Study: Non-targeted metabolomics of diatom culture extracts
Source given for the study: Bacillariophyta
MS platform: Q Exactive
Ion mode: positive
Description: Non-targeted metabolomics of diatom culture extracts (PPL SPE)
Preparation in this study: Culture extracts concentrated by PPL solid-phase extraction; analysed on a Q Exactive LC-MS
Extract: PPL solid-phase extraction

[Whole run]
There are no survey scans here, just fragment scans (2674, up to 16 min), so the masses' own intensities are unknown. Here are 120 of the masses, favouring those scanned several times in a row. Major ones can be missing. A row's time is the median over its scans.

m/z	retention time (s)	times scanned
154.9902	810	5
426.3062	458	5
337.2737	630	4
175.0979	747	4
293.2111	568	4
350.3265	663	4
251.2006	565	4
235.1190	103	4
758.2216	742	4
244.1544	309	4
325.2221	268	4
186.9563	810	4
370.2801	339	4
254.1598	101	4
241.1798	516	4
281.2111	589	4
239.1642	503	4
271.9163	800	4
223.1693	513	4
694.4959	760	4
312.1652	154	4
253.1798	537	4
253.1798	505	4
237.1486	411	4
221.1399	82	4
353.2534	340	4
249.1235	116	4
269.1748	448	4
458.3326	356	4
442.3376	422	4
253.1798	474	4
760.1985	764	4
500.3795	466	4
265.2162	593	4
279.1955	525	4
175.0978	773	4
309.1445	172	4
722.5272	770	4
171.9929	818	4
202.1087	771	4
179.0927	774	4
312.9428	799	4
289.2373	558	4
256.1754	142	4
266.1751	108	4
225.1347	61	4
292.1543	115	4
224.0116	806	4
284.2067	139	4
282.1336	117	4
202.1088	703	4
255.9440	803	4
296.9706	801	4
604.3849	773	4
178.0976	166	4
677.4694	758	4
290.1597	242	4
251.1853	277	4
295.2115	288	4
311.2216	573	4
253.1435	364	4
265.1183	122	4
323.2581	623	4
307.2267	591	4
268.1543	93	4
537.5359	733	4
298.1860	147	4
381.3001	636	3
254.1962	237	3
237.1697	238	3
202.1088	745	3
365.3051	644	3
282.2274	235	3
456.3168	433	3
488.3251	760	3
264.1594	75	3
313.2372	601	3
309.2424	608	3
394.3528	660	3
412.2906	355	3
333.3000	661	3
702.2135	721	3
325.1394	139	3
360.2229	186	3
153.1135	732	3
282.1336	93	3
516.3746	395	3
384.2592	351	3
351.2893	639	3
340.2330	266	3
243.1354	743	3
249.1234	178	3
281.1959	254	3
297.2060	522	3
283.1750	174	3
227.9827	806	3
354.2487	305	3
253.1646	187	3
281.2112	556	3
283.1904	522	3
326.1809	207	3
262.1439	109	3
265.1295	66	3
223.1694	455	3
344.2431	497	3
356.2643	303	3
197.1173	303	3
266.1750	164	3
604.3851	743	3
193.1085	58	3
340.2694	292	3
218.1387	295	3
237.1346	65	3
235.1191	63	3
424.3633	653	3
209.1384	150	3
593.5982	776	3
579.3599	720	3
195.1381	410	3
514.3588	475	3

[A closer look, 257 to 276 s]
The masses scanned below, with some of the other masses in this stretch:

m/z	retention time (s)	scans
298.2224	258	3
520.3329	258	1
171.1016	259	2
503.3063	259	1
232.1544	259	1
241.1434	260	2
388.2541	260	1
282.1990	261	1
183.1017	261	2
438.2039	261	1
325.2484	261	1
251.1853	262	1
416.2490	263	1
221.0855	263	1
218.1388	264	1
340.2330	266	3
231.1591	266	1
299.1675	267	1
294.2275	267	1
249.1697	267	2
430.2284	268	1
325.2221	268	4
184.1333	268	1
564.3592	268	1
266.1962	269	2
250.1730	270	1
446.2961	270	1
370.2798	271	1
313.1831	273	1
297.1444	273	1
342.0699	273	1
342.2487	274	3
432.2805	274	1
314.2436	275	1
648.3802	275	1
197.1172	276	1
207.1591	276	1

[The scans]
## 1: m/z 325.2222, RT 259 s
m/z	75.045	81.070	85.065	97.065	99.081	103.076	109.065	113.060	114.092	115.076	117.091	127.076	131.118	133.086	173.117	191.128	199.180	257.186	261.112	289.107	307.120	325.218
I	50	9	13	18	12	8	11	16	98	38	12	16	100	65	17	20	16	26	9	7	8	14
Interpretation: Ion C15H33O7+, likely [M+H]+ of C15H32O7; structure open. This scan alone may not settle the call. Estimated probability 0.87.
Peaks: 191.128 = C9H19O4+; 173.117 = C9H17O3+; 133.086 = C6H13O3+; 127.076 = C7H11O2+; 117.091 = C6H13O2+; 115.076 = C6H11O2+; 113.060 = C6H9O2+; 109.065 = C7H9O+; 103.076 = C5H11O2+; 99.081 = C6H11O+; 97.065 = C6H9O+; 85.065 = C5H9O+; 81.070 = C6H9+; 75.045 = C3H7O2+

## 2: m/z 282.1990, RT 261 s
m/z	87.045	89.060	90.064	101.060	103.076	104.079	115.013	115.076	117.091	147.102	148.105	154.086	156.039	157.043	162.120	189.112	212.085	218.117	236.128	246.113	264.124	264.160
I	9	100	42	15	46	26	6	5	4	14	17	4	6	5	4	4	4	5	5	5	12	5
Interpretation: Ion C13H29O6+, likely [M+H]+ of C13H28O6; structure open. The selected precursor is its M+1 isotope peak. Estimated probability 0.70.

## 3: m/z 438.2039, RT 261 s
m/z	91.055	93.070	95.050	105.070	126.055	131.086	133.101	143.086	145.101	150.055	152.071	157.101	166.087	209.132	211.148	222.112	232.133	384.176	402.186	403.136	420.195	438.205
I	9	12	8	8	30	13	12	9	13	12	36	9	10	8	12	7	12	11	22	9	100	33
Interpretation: Neutral losses: H2O to 420.195. Fragments with one fitting formula: 157.101 C12H13+, 152.071 C8H10NO2+, 150.055 C8H8NO2+, 145.101 C11H13+, 143.086 C11H11+, 133.101 C10H13+, 131.086 C10H11+, 126.055 C6H8NO2+, 105.070 C8H9+, 95.050 C6H7O+, 93.070 C7H9+, 91.055 C7H7+. Candidate ion formulas, none certain: C27H29NNaO3+, score 0.10; C23H33ClNO5+, score 0.08. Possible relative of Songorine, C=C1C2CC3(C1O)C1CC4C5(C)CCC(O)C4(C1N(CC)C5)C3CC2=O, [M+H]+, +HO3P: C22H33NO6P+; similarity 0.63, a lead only.

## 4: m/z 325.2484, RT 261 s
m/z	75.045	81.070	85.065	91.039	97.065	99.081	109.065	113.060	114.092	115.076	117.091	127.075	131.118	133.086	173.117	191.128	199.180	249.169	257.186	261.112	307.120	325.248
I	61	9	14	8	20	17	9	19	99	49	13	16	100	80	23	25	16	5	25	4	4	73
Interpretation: Neutral losses: C5H8 to 257.186. Candidate ion formulas, none certain: C18H33N2O3+, score 0.62. Top candidate: [M+H]+ of C18H32N2O3. Assuming C18H33N2O3+: assigned ions: 257.186 C13H25N2O3+, 199.180 C11H23N2O+, 173.117 C9H17O3+, 131.118 C6H15N2O+, 127.075 C7H11O2+, 117.091 C6H13O2+, 115.076 C6H11O2+, 114.092 C6H12NO+, 113.060 C6H9O2+, 109.065 C7H9O+, 99.081 C6H11O+, 97.065 C6H9O+, 91.039 C3H7O3+, 85.065 C5H9O+, 81.070 C6H9+, 75.045 C3H7O2+.

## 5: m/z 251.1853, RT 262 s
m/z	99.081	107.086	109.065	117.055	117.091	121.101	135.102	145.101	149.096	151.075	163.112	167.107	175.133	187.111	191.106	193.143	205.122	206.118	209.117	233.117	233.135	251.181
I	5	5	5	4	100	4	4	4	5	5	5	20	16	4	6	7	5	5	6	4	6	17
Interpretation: Ion C12H27O5+, likely [M+H]+ of C12H26O5; structure open. Estimated probability 0.96. Likely class: Organooxygen compounds.
Peaks: 193.143 = C9H21O4+; 175.133 = C9H19O3+; 167.107 = C10H15O2+; 163.112 = C11H15O+; 149.096 = C10H13O+; 117.091 = C6H13O2+; 117.055 = C5H9O3+; 109.065 = C7H9O+; 107.086 = C8H11+; 99.081 = C6H11O+

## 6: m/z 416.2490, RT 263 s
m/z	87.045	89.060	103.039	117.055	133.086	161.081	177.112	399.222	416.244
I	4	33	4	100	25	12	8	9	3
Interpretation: Tentatively COC(=O)COCCOCCOCCOCCOCCOCCOCCO or a related isomer (C17H34O10, [M+NH4]+). Estimated probability 0.52. Likely class: Carboxylic acids and derivatives.
Peaks: 177.112 = C8H17O4+; 161.081 = C7H13O4+; 133.086 = C6H13O3+; 117.055 = C5H9O3+; 89.060 = C4H9O2+
Structure candidates for C17H34O10 [M+NH4]+, most likely first: COC(=O)COCCOCCOCCOCCOCCOCCOCCO 0.38; other 0.62

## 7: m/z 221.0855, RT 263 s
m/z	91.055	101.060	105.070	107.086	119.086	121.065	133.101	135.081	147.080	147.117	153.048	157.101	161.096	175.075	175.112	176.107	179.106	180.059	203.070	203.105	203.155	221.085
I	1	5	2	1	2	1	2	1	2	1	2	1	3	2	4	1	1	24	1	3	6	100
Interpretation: Fragments with one fitting formula: 157.101 C12H13+, 133.101 C10H13+, 119.086 C9H11+, 107.086 C8H11+, 105.070 C8H9+, 101.060 C5H9O2+.

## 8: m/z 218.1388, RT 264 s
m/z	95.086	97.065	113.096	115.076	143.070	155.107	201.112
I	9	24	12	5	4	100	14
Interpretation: Ion C10H20NO4+, likely [M+NH4]+ of C10H16O4; structure open. Estimated probability 0.98.
Peaks: 201.112 = C10H17O4+; 155.107 = C9H15O2+; 143.070 = C7H11O3+; 115.076 = C6H11O2+; 113.096 = C7H13O+; 97.065 = C6H9O+; 95.086 = C7H11+

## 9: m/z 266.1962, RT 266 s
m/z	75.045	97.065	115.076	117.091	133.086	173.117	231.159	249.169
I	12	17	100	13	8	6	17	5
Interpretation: Ion C12H28NO5+, likely [M+NH4]+ of C12H24O5; structure open. Estimated probability 0.99.
Peaks: 231.159 = C12H23O4+; 173.117 = C9H17O3+; 133.086 = C6H13O3+; 117.091 = C6H13O2+; 115.076 = C6H11O2+; 97.065 = C6H9O+; 75.045 = C3H7O2+

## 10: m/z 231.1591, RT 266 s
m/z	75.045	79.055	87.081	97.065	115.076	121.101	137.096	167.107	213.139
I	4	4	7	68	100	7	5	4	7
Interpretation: Elutes with scan 9, and together they fit one molecule, C12H24O5, as [M+NH4]+ there and [M+H-H2O]+ here. That would make the ion C12H23O4+.
Peaks: 137.096 = C9H13O+; 115.076 = C6H11O2+; 97.065 = C6H9O+; 87.081 = C5H11O+; 79.055 = C6H7+; 75.045 = C3H7O2+

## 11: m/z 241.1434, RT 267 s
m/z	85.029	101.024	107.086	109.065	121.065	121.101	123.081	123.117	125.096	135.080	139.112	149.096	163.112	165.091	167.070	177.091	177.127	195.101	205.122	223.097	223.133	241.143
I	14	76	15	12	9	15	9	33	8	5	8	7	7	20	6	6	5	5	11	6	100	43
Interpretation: Ion C13H21O4+, likely [M+H]+ of C13H20O4; structure open. Estimated probability 0.95.
Peaks: 241.143 = C13H21O4+ (precursor); 223.133 = C13H19O3+; 205.122 = C13H17O2+; 195.101 = C11H15O3+; 177.127 = C12H17O+; 177.091 = C11H13O2+; 167.070 = C9H11O3+; 165.091 = C10H13O2+; 163.112 = C11H15O+; 149.096 = C10H13O+; 139.112 = C9H15O+; 135.080 = C9H11O+; 125.096 = C8H13O+; 123.117 = C9H15+; 121.065 = C8H9O+; 109.065 = C7H9O+; 107.086 = C8H11+; 101.024 = C4H5O3+; 85.029 = C4H5O2+

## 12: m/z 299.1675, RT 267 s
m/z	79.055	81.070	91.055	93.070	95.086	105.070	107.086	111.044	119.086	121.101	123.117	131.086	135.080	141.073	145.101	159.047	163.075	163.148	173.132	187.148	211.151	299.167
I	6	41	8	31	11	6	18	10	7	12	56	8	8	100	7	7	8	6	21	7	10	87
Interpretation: Candidate ion formulas, none certain: C16H27O3S+, score 0.84. Assuming C16H27O3S+: fragment formulas: 211.151 C13H23S+, 187.148 C14H19+, 173.132 C13H17+, 163.148 C12H19+, 163.075 C10H11O2+, 159.047 C7H11O2S+, 145.101 C11H13+, 141.073 C8H13S+, 135.080 C9H11O+, 131.086 C10H11+, 123.117 C9H15+, 119.086 C9H11+, 111.044 C6H7O2+, 107.086 C8H11+, 105.070 C8H9+, 95.086 C7H11+, 93.070 C7H9+, 91.055 C7H7+, 81.070 C6H9+, 79.055 C6H7+.

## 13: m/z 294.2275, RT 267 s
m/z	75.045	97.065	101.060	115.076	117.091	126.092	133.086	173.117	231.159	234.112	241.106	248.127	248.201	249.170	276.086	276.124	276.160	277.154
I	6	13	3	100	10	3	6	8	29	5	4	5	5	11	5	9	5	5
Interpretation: Ion C14H32NO5+, likely [M+NH4]+ of C14H28O5; structure open. Estimated probability 0.93.
Peaks: 249.170 = C12H25O5+; 231.159 = C12H23O4+; 133.086 = C6H13O3+; 117.091 = C6H13O2+; 115.076 = C6H11O2+; 97.065 = C6H9O+; 75.045 = C3H7O2+

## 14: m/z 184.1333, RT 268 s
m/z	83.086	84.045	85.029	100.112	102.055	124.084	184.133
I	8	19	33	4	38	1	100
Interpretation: The ion is C10H18NO2+. Estimated probability 1.00.
Peaks: 184.133 = C10H18NO2+ (precursor); 102.055 = C4H8NO2+; 100.112 = C6H14N+; 85.029 = C4H5O2+; 84.045 = C4H6NO+; 83.086 = C6H11+

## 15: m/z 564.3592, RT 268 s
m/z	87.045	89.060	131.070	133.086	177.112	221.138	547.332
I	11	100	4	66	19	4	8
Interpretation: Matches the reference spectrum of dodecaethylene glycol. Formula C24H50O13, ion [M+NH4]+, structure OCCOCCOCCOCCOCCOCCOCCOCCOCCOCCOCCOCCO.
Peaks: 221.138 = C10H21O5+; 177.112 = C8H17O4+; 133.086 = C6H13O3+; 131.070 = C6H11O3+; 89.060 = C4H9O2+; 87.045 = C4H7O2+

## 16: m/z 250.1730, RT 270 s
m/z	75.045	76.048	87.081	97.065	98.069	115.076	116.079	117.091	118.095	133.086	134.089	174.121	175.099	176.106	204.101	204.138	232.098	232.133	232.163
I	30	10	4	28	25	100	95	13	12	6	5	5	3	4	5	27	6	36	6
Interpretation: The ion is C12H25O5+. The selected precursor is its M+1 isotope peak.

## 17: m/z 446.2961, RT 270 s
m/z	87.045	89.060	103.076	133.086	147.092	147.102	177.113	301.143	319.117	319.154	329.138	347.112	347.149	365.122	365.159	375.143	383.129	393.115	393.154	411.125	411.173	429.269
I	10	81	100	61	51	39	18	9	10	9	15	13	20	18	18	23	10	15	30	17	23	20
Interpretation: Ion C19H44NO10+, likely [M+NH4]+ of C19H40O10; structure open. Estimated probability 0.96.
Peaks: 177.113 = C8H17O4+; 147.102 = C7H15O3+; 133.086 = C6H13O3+; 103.076 = C5H11O2+; 89.060 = C4H9O2+; 87.045 = C4H7O2+
Structure candidates for C19H40O10 [M+NH4]+, most likely first: nonaethylene glycol monomethyl ether, COCCOCCOCCOCCOCCOCCOCCOCCOCCO 0.25; other 0.75

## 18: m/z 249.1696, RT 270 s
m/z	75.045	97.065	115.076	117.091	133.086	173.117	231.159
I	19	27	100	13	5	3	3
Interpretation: Appears at about the same time as scan 9, and the two masses fit one molecule, C12H24O5, as [M+NH4]+ there and [M+H]+ here. That would make the ion C12H25O5+.
Peaks: 133.086 = C6H13O3+; 117.091 = C6H13O2+; 115.076 = C6H11O2+; 97.065 = C6H9O+; 75.045 = C3H7O2+

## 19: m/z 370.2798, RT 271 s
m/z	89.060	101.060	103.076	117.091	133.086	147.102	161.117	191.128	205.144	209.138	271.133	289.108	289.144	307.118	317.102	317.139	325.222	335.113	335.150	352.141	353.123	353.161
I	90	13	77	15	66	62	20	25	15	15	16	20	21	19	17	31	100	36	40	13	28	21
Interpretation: Ion formula probably C17H40NO7+. The call may need more than this one scan. Estimated probability 0.69.
Peaks: 325.222 = C15H33O7+; 209.138 = C9H21O5+; 191.128 = C9H19O4+; 161.117 = C8H17O3+; 147.102 = C7H15O3+; 133.086 = C6H13O3+; 117.091 = C6H13O2+; 103.076 = C5H11O2+; 101.060 = C5H9O2+; 89.060 = C4H9O2+

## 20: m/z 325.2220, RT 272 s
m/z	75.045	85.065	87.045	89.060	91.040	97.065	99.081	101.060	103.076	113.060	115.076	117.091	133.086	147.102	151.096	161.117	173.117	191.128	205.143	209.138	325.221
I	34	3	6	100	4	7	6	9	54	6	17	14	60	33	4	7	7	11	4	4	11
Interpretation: Ion C15H33O7+, likely [M+H]+ of C15H32O7; structure open. Estimated probability 0.94.
Peaks: 325.221 = C15H33O7+ (precursor); 209.138 = C9H21O5+; 191.128 = C9H19O4+; 173.117 = C9H17O3+; 161.117 = C8H17O3+; 147.102 = C7H15O3+; 133.086 = C6H13O3+; 117.091 = C6H13O2+; 115.076 = C6H11O2+; 113.060 = C6H9O2+; 103.076 = C5H11O2+; 101.060 = C5H9O2+; 99.081 = C6H11O+; 97.065 = C6H9O+; 91.040 = C3H7O3+; 89.060 = C4H9O2+; 87.045 = C4H7O2+; 75.045 = C3H7O2+

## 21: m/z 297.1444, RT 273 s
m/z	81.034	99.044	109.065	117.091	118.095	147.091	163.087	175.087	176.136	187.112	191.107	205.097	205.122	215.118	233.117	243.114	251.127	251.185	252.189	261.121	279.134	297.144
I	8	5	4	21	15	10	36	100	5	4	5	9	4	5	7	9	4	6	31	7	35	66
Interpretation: Ion C14H21N2O5+, likely [M+H]+ of C14H20N2O5; structure open. Estimated probability 0.94. Likely class: Benzimidazoles.
Peaks: 297.144 = C14H21N2O5+ (precursor); 279.134 = C14H19N2O4+; 243.114 = C14H15N2O2+; 215.118 = C13H15N2O+; 205.122 = C13H17O2+; 205.097 = C11H13N2O2+; 191.107 = C12H15O2+; 175.087 = C10H11N2O+; 163.087 = C9H11N2O+; 147.091 = C9H11N2+; 117.091 = C6H13O2+; 99.044 = C5H7O2+; 81.034 = C5H5O+
Structure candidates for C14H20N2O5 [M+H]+, most likely first: Cc1cc2[nH]c(=O)n(CC(O)C(O)C(O)CO)c2cc1C (in silico) 0.16; other 0.84

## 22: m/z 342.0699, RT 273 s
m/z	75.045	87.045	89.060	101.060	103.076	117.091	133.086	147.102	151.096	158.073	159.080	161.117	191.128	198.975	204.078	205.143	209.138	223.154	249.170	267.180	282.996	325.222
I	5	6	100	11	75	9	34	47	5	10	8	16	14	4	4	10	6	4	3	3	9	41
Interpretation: Fragments with one fitting formula: 133.086 C6H13O3+, 117.091 C6H13O2+, 103.076 C5H11O2+, 101.060 C5H9O2+, 89.060 C4H9O2+, 87.045 C4H7O2+. Commonly read as 133.086 (polyethylene glycol unit), 89.060 (polyethylene glycol unit), though other structures fit.

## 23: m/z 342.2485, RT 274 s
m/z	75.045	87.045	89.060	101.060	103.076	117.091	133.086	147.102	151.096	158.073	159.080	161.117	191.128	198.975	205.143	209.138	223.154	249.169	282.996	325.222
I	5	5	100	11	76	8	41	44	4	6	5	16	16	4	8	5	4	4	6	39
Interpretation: Ion C15H36NO7+, likely [M+NH4]+ of C15H32O7; structure open. Estimated probability 0.92.
Peaks: 209.138 = C9H21O5+; 161.117 = C8H17O3+; 159.080 = C11H11O+; 151.096 = C6H15O4+; 147.102 = C7H15O3+; 133.086 = C6H13O3+; 117.091 = C6H13O2+; 103.076 = C5H11O2+; 101.060 = C5H9O2+; 89.060 = C4H9O2+; 87.045 = C4H7O2+; 75.045 = C3H7O2+

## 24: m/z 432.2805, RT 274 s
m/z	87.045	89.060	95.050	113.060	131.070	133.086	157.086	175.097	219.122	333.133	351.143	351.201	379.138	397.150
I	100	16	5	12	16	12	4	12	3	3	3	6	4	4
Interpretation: [M+NH4]+ of C18H38O10, probably Nonaethylene glycol, OCCOCCOCCOCCOCCOCCOCCOCCOCCO. Estimated probability 0.78. Likely class: Organooxygen compounds.
Peaks: 175.097 = C8H15O4+; 133.086 = C6H13O3+; 131.070 = C6H11O3+; 113.060 = C6H9O2+; 95.050 = C6H7O+; 89.060 = C4H9O2+; 87.045 = C4H7O2+
Structure candidates for C18H38O10 [M+NH4]+, most likely first: Nonaethylene glycol, OCCOCCOCCOCCOCCOCCOCCOCCOCCO 0.78; other 0.22

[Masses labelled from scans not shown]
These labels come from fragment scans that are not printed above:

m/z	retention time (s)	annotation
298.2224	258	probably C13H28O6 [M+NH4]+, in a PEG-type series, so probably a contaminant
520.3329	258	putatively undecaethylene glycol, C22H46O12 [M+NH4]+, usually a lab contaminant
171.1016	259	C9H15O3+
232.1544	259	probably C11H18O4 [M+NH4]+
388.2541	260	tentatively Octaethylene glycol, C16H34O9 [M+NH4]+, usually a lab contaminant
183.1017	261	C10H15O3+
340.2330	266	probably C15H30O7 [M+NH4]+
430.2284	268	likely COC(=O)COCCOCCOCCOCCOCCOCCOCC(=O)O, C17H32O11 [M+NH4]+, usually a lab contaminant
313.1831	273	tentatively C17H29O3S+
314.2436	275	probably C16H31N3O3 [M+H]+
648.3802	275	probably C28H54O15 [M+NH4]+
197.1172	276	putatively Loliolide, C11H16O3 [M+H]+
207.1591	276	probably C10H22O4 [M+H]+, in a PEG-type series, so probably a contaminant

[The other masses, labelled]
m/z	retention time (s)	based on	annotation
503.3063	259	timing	probably [M+H]+ of the molecule that gives 520.3329 (putatively undecaethylene glycol), usually a lab contaminant
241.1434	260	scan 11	probably C13H20O4 [M+H]+
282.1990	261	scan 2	perhaps an isotope peak of C13H29O6+
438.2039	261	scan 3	unknown
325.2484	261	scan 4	unknown
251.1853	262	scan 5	probably C12H26O5 [M+H]+, in a PEG-type series, so probably a contaminant
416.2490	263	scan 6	tentatively COC(=O)COCCOCCOCCOCCOCCOCCOCCO or an isomer, C17H34O10 [M+NH4]+, usually a lab contaminant
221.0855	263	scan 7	unknown
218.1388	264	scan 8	probably C10H16O4 [M+NH4]+
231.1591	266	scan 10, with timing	probably [M+H-H2O]+ of the molecule that gives 266.1962 (C12H24O5)
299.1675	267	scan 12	unknown
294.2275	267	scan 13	probably C14H28O5 [M+NH4]+
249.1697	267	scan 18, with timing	probably [M+H]+ of the molecule that gives 266.1962 (C12H24O5)
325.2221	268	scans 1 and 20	probably C15H32O7 [M+H]+, in a PEG-type series, so probably a contaminant
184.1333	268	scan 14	C10H18NO2+
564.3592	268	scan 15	putatively dodecaethylene glycol, C24H50O13 [M+NH4]+, usually a lab contaminant
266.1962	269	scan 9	probably C12H24O5 [M+NH4]+
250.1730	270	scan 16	perhaps an isotope peak of C12H25O5+
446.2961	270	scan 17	probably C19H40O10 [M+NH4]+
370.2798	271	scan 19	tentatively C17H40NO7+
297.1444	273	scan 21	probably C14H20N2O5 [M+H]+
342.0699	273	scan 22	unknown
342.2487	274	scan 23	probably C15H32O7 [M+NH4]+, in a PEG-type series, so probably a contaminant
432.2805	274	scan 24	likely Nonaethylene glycol, C18H38O10 [M+NH4]+, usually a lab contaminant

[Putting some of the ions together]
- At 258 s, 2 masses probably come from one molecule, putatively undecaethylene glycol (C22H46O12), usually a lab contaminant: 520.3329 [M+NH4]+ and 503.3063 [M+H]+.
- At 269 s, 3 masses probably come from one molecule, C12H24O5: 266.1962 [M+NH4]+, 249.1697 [M+H]+ and 231.1591 [M+H-H2O]+.